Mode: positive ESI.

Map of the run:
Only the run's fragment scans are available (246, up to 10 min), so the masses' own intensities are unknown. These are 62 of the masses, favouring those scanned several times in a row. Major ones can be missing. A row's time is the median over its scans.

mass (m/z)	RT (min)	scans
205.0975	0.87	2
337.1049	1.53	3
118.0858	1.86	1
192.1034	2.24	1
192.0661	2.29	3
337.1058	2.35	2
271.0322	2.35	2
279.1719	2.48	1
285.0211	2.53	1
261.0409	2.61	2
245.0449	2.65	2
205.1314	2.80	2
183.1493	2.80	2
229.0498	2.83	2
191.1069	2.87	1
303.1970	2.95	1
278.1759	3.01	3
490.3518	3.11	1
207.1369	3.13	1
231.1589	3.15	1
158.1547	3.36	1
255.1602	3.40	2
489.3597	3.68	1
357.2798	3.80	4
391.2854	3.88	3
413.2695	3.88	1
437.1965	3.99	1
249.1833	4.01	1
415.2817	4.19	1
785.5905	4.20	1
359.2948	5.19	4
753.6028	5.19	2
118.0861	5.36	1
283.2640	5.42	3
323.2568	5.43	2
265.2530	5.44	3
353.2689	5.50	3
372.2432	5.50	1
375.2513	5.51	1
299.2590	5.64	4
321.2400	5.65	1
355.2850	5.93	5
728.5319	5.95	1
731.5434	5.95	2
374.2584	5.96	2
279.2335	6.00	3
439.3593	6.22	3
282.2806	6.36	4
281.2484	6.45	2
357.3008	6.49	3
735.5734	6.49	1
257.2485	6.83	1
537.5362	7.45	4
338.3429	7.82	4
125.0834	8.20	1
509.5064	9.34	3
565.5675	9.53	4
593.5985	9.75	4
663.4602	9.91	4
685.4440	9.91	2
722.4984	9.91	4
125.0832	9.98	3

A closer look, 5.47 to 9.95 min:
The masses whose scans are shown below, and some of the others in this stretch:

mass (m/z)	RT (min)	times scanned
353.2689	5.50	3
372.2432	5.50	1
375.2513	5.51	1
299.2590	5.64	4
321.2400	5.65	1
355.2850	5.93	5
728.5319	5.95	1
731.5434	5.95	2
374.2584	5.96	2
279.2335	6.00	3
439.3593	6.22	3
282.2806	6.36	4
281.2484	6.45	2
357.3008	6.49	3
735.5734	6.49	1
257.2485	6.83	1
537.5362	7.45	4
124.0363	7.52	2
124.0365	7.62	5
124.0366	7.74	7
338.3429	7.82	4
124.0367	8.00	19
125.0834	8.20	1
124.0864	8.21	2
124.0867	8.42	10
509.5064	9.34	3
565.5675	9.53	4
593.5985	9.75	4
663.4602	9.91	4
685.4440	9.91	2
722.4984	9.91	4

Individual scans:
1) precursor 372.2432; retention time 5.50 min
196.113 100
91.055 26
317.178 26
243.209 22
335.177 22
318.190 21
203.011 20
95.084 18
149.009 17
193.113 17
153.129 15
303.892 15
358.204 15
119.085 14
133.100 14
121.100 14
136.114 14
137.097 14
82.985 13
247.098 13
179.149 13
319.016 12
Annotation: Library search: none. Formula: undetermined. Fragments with one fitting formula: 137.097 C9H13O+, 119.085 C9H11+, 91.055 C7H7+. Commonly read as 91.055 (benzyl or tropylium), though other structures fit.

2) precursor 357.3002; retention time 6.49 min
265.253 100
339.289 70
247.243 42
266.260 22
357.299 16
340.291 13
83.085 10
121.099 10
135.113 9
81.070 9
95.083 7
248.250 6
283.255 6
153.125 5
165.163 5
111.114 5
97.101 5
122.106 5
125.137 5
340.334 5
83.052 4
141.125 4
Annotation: C21H40O4, [M+H]+: MG 18:1 or an isomer (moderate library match). Class: monoacylglycerol.
Peak assignments:
  m/z 357.299 C21H41O4+ (precursor)
  m/z 339.289 C21H39O3+ (loss of H2O)
  m/z 265.253 C18H33O+ (loss of C3H8O3)
  m/z 247.243 C18H31+
  m/z 165.163 C12H21+
  m/z 97.101 C7H13+
  m/z 83.085 C6H11+
  m/z 81.070 C6H9+

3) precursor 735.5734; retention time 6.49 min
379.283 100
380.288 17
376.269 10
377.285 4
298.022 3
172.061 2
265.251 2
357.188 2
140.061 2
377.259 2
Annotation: Elutes with scan 2, and together they fit one molecule, C21H40O4, as [M+H]+ there and [2M+Na]+ here. The ion is then C42H80NaO8+.

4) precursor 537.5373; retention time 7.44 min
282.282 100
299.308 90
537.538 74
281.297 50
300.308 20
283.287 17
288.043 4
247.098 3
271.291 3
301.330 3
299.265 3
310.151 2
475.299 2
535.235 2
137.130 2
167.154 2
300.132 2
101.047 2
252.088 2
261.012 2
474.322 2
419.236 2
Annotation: Ion formula C34H69N2O2+; adduct and structure open. A better scan would help confirm this.

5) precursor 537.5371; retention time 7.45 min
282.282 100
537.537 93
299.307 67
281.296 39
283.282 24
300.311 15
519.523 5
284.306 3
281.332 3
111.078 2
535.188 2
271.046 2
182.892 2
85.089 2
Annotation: Ion formula C34H69N2O2+; adduct and structure open. A better scan would help confirm this.

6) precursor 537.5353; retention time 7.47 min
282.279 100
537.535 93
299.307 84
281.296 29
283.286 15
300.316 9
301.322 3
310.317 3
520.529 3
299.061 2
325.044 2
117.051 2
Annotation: [M+H]+ of C34H68N2O2; a weak lead is N-[2-(hexadecanoylamino)ethyl]hexadecanamide, CCCCCCCCCCCCCCCC(=O)NCCNC(=O)CCCCCCCCCCCCCCC or something close to it. (p = 0.65). Likely class: Fatty Acyls.
Peak assignments:
  m/z 537.535 C34H69N2O2+ (precursor)
  m/z 299.307 C18H39N2O+
  m/z 282.279 C18H36NO+
  m/z 281.296 C18H37N2+

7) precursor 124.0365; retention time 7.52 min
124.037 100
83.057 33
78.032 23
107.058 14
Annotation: Best ion formula, uncertain: C4H7NNaO2+. A better scan would help confirm this.

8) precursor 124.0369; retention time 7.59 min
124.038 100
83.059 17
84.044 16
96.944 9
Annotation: Best ion formula, uncertain: C4H7NNaO2+.

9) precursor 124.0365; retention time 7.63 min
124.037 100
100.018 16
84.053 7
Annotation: Best ion formula, uncertain: C4H7NNaO2+. A better scan would help confirm this.

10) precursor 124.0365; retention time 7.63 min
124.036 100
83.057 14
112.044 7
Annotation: Best ion formula, uncertain: C4H7NNaO2+. A better scan would help confirm this.

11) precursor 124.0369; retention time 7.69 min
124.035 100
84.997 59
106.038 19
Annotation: Best ion formula, uncertain: C4H7NNaO2+. A better scan would help confirm this.

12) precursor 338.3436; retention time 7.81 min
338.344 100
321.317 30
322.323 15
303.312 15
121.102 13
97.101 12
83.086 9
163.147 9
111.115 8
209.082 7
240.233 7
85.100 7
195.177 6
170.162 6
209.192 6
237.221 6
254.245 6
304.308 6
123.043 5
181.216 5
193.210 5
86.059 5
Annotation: A weak lead: FA 22:1 amide, C22H43NO, [M+H]+.

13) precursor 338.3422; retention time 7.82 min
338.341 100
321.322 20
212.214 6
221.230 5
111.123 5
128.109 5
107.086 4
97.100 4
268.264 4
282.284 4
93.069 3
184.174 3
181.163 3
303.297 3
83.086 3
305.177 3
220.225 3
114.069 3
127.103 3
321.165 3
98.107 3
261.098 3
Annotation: Best ion formula, uncertain: C22H44NO+.

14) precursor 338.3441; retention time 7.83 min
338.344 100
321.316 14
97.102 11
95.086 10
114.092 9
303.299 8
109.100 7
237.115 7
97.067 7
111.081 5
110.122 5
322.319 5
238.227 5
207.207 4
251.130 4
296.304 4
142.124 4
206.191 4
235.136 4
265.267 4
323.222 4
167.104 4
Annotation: Ion formula C22H44NO+; adduct and structure open. A better scan would help confirm this.

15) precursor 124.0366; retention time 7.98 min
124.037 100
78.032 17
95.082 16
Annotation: Best ion formula, uncertain: C4H7NNaO2+. A better scan would help confirm this. (p = 0.74).
Peak assignments:
  m/z 124.037 C4H7NNaO2+ (precursor)
  m/z 78.032 C3H5NNa+ (loss of CH2O2)

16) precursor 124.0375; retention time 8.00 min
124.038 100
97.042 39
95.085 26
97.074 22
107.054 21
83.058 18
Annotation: Best ion formula, uncertain: C4H7NNaO2+. A better scan would help confirm this.

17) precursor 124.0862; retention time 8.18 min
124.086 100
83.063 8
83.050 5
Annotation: Best ion formula, uncertain: C6H10N3+. A better scan would help confirm this.

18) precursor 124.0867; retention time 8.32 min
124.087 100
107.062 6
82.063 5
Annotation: Ion formula C6H10N3+; adduct and structure open. A better scan would help confirm this.

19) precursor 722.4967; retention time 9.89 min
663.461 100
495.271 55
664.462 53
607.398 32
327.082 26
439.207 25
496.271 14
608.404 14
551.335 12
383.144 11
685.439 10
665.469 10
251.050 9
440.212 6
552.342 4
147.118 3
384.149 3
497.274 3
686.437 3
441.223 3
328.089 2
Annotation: Best ion formula, uncertain: C44H69NO5P+.

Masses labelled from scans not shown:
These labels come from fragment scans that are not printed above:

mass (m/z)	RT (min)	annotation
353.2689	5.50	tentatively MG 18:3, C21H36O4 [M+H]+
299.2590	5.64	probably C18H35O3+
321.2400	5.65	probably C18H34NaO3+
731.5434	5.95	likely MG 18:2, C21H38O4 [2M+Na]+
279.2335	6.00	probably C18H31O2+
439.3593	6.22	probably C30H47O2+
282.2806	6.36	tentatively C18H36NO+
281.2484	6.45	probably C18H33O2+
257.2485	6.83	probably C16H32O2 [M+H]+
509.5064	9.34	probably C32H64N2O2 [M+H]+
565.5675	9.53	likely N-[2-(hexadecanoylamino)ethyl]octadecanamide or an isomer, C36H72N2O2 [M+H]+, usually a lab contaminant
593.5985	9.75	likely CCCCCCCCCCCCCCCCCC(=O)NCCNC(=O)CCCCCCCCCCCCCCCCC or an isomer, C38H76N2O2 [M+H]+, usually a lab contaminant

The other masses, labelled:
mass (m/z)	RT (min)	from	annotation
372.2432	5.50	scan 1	not assigned
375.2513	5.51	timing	probably [M+Na]+ of the molecule that gives 353.2689 (tentatively MG 18:3)
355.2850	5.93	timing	probably [M+H]+ of the molecule that gives 731.5434 (likely MG 18:2)
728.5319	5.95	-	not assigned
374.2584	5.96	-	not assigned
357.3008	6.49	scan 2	tentatively MG 18:1 or an isomer, C21H40O4 [M+H]+
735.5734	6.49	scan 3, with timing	probably [2M+Na]+ of the molecule that gives 357.3008 (tentatively MG 18:1 or an isomer)
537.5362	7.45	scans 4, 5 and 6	tentatively N-[2-(hexadecanoylamino)ethyl]hexadecanamide or an isomer, C34H68N2O2 [M+H]+, usually a lab contaminant
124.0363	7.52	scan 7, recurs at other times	tentatively C4H7NNaO2+ (perhaps background, or a peak's tail)
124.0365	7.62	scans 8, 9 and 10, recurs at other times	tentatively C4H7NNaO2+ (perhaps background, or a peak's tail)
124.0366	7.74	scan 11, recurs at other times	tentatively C4H7NNaO2+ (perhaps background, or a peak's tail)
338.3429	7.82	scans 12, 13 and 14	tentatively FA 22:1 amide, C22H43NO [M+H]+, usually a lab contaminant
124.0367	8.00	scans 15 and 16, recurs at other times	tentatively C4H7NNaO2+ (perhaps background, or a peak's tail)
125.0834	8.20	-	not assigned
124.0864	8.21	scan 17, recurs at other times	tentatively C6H10N3+ (perhaps background, or a peak's tail)
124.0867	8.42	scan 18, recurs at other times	probably C6H10N3+ (perhaps background, or a peak's tail)
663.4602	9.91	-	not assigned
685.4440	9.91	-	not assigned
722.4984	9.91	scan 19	tentatively C44H69NO5P+

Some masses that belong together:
- At 5.50 min, 2 masses probably come from one molecule, tentatively MG 18:3 (C21H36O4): 353.2689 [M+H]+ and 375.2513 [M+Na]+.
- At 5.95 min, 2 masses probably come from one molecule, likely MG 18:2 (C21H38O4): 731.5434 [2M+Na]+ and 355.2850 [M+H]+.
- At 6.49 min, 2 masses probably come from one molecule, tentatively MG 18:1 or an isomer (C21H40O4): 357.3008 [M+H]+ and 735.5734 [2M+Na]+.